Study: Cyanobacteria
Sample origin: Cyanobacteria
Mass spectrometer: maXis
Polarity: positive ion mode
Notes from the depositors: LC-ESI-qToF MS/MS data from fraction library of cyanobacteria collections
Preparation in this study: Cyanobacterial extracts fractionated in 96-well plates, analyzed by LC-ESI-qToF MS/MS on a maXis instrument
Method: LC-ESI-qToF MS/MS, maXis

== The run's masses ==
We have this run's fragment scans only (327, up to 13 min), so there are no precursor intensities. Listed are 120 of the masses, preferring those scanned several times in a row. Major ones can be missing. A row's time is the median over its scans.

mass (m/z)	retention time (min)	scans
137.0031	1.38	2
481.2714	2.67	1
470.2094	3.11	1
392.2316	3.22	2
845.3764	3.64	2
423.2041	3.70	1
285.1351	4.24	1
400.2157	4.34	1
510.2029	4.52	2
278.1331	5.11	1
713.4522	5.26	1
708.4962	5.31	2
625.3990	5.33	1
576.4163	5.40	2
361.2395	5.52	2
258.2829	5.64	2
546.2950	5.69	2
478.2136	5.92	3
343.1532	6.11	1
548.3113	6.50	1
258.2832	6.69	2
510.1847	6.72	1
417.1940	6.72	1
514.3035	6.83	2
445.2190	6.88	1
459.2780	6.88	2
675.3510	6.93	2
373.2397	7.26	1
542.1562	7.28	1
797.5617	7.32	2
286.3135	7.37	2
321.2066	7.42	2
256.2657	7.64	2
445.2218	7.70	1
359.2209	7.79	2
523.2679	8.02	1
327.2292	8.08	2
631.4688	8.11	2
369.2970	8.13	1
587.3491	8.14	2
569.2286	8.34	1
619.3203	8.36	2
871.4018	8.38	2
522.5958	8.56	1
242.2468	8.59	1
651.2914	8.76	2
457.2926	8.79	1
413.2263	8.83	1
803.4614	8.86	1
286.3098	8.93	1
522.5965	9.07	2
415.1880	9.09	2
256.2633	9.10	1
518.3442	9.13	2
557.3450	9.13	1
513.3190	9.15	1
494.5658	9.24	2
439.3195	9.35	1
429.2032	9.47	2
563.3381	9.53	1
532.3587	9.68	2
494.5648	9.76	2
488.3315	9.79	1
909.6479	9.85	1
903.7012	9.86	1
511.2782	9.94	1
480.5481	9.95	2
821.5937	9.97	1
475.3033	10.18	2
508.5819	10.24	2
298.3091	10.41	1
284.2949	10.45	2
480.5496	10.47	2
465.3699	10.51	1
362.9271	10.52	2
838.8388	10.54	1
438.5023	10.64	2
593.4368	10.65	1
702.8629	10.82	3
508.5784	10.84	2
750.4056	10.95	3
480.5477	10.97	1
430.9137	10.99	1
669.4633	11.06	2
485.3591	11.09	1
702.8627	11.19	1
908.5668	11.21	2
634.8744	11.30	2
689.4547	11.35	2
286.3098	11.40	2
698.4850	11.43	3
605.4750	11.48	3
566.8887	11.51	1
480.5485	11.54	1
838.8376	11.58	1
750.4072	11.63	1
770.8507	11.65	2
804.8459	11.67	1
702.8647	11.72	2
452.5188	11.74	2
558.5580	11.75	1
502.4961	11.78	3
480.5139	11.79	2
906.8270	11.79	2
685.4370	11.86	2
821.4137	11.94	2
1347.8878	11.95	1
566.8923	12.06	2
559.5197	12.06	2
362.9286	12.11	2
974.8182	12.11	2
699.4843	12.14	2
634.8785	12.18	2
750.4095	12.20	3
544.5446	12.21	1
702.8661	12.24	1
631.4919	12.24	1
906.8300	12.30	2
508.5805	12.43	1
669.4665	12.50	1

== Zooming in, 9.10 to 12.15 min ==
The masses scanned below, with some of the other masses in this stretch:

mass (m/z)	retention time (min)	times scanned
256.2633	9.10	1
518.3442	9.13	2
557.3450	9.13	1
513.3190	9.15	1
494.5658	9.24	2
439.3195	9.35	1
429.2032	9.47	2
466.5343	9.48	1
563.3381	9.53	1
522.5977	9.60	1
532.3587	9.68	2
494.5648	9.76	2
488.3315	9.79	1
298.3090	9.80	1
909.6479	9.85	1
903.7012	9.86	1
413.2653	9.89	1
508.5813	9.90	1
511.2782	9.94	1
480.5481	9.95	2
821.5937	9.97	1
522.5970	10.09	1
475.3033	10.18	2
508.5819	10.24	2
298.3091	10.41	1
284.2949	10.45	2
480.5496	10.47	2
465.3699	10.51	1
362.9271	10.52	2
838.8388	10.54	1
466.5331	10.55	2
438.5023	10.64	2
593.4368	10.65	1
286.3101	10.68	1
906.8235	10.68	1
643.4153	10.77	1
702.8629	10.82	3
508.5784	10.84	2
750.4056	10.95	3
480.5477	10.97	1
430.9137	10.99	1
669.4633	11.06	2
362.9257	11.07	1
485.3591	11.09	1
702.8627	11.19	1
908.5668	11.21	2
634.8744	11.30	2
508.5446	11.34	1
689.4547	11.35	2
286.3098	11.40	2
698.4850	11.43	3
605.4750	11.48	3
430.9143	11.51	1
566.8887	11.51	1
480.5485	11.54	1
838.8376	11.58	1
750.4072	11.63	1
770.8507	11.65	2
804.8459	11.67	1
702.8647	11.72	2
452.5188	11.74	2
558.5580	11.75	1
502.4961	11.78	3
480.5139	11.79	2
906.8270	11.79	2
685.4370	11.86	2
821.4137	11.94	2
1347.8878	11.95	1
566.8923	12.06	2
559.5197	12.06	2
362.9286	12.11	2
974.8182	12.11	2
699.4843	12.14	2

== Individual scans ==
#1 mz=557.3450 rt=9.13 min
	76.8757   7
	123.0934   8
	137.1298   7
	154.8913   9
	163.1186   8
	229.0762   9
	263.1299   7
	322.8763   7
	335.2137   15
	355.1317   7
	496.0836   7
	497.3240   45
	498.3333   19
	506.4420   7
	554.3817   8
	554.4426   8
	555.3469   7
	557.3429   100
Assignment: Ion formula probably C31H50NaO7+.

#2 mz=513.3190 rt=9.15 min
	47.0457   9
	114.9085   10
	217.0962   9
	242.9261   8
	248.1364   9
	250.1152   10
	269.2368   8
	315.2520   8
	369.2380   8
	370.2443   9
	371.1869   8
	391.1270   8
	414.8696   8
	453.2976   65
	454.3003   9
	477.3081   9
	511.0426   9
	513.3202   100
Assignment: Ion formula probably C29H46NaO6+. Estimated probability 0.58.
Structure candidates for C29H46O6 [M+Na]+, most likely first:
- Chenodeoxycholic acid diacetate methyl ester, COC(=O)CCC(C)C1CCC2C3C(OC(C)=O)CC4CC(OC(C)=O)CCC4(C)C3CCC12C (0.14)
- not listed (0.86)
Peak formulas, by exact mass:
- 513.3202 C29H46NaO6+ precursor
- 453.2976 C27H42NaO4+ (C2H4O2 lost)
- 371.1869 C20H28NaO5+
- 315.2520 C18H35O4+

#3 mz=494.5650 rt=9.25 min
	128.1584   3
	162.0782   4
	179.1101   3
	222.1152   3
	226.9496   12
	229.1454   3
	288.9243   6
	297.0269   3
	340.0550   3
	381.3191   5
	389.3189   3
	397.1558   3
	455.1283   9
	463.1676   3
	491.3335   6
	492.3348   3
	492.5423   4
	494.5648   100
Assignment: Ion formula probably C34H72N+. A better scan would help confirm this.

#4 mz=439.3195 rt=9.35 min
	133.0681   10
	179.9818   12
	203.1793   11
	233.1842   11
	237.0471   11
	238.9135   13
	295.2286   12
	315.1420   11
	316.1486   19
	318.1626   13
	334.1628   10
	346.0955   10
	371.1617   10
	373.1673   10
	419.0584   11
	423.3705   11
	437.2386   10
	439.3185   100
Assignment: Ion formula probably C27H44NaO3+. This ion alone may not settle the call. Some main peaks are unassigned, so the spectrum may be mixed.

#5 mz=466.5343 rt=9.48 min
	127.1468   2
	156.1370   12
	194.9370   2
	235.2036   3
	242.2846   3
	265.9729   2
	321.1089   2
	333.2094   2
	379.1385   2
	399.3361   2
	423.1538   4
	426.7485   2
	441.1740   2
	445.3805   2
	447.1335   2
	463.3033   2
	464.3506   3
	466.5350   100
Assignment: Ion formula probably C32H68N+.

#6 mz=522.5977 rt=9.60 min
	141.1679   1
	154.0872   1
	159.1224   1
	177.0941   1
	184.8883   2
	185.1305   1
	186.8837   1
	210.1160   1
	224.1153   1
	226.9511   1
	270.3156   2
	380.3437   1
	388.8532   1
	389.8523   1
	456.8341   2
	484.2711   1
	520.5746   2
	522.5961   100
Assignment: Ion formula probably C36H76N+. A better scan would help confirm this.

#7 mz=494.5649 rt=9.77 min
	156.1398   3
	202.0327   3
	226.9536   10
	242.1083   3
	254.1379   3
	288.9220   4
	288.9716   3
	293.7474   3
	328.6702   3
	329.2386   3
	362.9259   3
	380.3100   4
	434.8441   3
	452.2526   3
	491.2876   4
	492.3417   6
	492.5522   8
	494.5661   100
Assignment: Ion formula probably C34H72N+. A better scan would help confirm this.

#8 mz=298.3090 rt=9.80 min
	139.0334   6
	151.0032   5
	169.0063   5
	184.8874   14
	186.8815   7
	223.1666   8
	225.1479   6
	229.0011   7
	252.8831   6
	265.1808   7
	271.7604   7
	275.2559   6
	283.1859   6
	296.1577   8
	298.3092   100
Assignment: Ion formula probably C19H40NO+. A better scan would help confirm this.

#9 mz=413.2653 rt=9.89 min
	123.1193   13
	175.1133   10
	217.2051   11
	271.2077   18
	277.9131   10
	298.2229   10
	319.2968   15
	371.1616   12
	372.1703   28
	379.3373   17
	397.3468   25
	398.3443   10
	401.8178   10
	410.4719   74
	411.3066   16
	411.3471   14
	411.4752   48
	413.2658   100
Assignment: Ion formula probably C24H38NaO4+. A better scan would help confirm this. Some main peaks are unassigned, so the spectrum may be mixed.

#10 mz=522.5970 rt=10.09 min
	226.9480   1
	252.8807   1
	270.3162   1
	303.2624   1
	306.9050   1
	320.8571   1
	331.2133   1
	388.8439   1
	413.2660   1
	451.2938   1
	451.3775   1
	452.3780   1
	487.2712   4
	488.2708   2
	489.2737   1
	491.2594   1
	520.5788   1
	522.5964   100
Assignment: Ion formula probably C36H76N+.

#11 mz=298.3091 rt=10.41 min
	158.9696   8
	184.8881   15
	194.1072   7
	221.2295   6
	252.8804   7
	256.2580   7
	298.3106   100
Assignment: Ion formula probably C19H40NO+. A better scan would help confirm this.

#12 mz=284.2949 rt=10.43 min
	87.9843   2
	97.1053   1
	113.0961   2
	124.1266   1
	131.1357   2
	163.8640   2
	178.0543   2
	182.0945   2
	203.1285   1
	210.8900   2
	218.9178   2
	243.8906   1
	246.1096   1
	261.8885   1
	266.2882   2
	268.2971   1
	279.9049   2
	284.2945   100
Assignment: Composition C18H38NO+; not identified further.

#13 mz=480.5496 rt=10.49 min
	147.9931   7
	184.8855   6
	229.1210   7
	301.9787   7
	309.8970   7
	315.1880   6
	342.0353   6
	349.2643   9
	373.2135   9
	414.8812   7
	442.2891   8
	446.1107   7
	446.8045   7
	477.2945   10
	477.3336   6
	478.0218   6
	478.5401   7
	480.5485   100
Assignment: Ion formula probably C33H70N+. A better scan would help confirm this.

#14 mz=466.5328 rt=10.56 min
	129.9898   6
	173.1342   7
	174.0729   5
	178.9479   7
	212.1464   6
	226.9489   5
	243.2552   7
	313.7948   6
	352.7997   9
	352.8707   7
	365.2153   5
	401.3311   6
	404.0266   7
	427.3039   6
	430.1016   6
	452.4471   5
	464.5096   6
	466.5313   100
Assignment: Ion formula probably C32H68N+. A better scan would help confirm this.

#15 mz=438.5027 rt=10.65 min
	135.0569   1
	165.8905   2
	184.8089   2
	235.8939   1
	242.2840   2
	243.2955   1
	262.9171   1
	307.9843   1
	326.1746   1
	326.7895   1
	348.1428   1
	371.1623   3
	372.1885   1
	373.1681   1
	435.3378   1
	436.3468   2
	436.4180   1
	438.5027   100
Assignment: Ion formula probably C30H64N+. A better scan would help confirm this.

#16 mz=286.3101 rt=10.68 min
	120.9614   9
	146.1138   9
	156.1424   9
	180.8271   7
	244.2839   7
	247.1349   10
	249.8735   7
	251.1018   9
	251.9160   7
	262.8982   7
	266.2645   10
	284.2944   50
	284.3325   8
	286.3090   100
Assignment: Composition C18H40NO+; not identified further. A better scan would help confirm this.

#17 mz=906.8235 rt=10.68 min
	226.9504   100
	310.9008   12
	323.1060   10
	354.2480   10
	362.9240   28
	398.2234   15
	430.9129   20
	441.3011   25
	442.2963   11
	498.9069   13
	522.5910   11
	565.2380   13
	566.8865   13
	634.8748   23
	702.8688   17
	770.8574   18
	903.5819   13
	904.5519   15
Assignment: Reads as salt cluster ion. A better scan would help confirm this. Estimated probability 0.87.

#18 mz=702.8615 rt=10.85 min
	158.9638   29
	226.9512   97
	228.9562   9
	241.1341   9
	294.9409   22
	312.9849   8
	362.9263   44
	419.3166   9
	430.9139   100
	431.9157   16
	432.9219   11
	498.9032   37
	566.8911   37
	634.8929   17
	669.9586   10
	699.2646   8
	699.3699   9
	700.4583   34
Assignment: Reads as salt cluster ion. A better scan would help confirm this. Estimated probability 0.89.

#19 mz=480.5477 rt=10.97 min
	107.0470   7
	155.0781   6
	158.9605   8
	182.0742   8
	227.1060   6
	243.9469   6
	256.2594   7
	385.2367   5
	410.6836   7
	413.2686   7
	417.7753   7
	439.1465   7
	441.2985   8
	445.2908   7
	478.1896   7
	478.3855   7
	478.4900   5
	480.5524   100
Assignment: Ion formula probably C33H70N+. A better scan would help confirm this.

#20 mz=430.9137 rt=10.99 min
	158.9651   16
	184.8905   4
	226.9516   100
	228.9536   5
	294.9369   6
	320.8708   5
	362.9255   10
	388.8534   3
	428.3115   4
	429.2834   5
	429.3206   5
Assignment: Reads as salt cluster ion. Estimated probability 0.80.

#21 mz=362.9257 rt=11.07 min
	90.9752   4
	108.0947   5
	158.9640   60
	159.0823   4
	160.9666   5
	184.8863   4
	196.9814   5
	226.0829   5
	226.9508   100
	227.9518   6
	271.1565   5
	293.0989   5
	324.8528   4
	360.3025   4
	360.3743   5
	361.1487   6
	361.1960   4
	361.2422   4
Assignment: Reads as salt cluster ion. Estimated probability 0.80.

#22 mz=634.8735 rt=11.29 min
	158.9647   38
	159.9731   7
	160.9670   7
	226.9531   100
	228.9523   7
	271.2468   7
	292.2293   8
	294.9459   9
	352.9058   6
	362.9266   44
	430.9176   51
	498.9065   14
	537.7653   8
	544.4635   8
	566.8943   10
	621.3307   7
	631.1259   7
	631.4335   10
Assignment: Reads as salt cluster ion. Estimated probability 0.80.

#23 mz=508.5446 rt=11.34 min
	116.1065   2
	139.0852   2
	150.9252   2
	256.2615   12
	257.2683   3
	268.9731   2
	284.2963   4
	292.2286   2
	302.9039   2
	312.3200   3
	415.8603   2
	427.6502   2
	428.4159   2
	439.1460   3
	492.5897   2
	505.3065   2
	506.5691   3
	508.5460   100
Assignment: Ion formula probably C34H70NO+.

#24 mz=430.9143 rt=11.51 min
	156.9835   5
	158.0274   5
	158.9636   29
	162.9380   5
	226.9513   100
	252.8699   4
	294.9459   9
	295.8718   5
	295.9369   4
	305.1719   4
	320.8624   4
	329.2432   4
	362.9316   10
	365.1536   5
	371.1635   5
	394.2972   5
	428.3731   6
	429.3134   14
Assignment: Reads as salt cluster ion. Estimated probability 0.80.

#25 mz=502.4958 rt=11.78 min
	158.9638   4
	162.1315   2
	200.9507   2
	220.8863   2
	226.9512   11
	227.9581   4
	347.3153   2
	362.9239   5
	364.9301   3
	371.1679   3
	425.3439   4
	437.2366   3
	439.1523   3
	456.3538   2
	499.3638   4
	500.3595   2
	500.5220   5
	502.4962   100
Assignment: Ion formula probably C32H65NNaO+. This ion alone may not settle the call.

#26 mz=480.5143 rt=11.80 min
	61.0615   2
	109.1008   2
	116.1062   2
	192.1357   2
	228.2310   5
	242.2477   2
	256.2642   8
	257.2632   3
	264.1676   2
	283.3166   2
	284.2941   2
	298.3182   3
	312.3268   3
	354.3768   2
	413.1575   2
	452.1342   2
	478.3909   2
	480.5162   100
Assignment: Ion formula probably C32H66NO+.

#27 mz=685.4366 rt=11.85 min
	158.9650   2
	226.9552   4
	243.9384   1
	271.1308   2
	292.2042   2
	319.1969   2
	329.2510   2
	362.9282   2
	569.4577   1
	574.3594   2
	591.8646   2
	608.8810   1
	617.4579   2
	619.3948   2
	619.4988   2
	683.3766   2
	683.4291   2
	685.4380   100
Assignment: Composition C42H63NaO4P+; not identified further. This ion alone may not settle the call.

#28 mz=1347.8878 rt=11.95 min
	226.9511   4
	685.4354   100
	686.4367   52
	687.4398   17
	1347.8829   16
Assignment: Composition C84H126NaO8P2+; not identified further. This ion alone may not settle the call. Some main peaks are unassigned, so the spectrum may be mixed.

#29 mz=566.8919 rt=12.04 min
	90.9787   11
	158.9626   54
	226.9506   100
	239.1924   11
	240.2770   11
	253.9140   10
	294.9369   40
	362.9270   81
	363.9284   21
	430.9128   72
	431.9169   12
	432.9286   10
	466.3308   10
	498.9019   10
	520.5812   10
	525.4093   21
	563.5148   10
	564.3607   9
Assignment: Reads as salt cluster ion. Estimated probability 0.80.

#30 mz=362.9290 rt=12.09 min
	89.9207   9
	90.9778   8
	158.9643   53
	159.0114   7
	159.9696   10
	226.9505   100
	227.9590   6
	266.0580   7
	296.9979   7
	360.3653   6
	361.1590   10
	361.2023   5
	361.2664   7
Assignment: Reads as salt cluster ion. Estimated probability 0.80.

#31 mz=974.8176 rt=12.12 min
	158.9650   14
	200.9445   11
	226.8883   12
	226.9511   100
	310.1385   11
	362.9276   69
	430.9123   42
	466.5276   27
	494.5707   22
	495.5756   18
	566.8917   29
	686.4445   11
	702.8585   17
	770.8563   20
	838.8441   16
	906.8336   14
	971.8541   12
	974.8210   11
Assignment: Ion formula probably C63H108NO6+. Some main peaks are unassigned, so the spectrum may be mixed.

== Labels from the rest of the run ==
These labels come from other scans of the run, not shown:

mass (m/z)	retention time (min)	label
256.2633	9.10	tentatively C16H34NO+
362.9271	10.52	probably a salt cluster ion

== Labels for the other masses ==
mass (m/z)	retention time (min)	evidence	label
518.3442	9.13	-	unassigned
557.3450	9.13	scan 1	tentatively C31H50NaO7+
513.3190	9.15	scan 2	tentatively C29H46NaO6+
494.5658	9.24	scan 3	tentatively C34H72N+
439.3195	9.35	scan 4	tentatively C27H44NaO3+ (the spectrum may be mixed)
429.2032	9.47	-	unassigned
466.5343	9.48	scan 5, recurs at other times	tentatively C32H68N+ (perhaps background, or a peak's tail)
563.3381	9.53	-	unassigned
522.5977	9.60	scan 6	tentatively C36H76N+
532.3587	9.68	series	probably an ethoxylated polymer, in a series 44.026 Da apart in neutral mass
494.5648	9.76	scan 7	tentatively C34H72N+
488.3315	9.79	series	probably an ethoxylated polymer, in a series 44.026 Da apart in neutral mass
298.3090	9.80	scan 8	tentatively C19H40NO+
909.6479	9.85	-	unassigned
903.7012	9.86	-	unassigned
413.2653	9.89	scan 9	tentatively C24H38NaO4+ (the spectrum may be mixed)
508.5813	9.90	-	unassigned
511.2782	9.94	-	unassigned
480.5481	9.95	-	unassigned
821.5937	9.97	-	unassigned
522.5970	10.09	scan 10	tentatively C36H76N+
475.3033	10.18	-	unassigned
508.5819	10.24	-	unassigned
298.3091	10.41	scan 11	tentatively C19H40NO+
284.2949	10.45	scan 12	probably C18H38NO+
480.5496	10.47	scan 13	tentatively C33H70N+
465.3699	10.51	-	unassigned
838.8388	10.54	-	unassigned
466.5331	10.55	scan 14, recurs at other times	tentatively C32H68N+ (perhaps background, or a peak's tail)
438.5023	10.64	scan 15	tentatively C30H64N+
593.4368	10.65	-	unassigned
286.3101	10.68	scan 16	probably C18H40NO+
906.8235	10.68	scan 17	probably a salt cluster ion
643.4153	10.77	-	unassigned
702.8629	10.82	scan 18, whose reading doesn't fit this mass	unassigned
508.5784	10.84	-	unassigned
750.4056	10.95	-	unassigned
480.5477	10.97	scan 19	tentatively C33H70N+
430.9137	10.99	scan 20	probably a salt cluster ion
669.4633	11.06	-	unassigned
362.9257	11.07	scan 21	probably a salt cluster ion
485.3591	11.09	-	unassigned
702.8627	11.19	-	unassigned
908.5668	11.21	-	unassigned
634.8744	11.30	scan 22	probably a salt cluster ion
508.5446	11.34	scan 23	tentatively C34H70NO+
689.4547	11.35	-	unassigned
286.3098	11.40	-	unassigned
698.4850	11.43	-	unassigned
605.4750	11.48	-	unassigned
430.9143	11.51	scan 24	probably a salt cluster ion
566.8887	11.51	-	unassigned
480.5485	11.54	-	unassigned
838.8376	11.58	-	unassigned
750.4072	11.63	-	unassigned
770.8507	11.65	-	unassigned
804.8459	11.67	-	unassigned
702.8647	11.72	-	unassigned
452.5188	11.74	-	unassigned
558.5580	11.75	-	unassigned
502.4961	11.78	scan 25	tentatively C32H65NNaO+
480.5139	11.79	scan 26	tentatively C32H66NO+
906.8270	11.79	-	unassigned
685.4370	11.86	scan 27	probably C42H63NaO4P+
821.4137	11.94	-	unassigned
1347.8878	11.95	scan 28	probably C84H126NaO8P2+ (the spectrum may be mixed)
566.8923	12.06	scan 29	probably a salt cluster ion
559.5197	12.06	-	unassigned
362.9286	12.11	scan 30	probably a salt cluster ion
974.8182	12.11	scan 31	tentatively C63H108NO6+ (the spectrum may be mixed)
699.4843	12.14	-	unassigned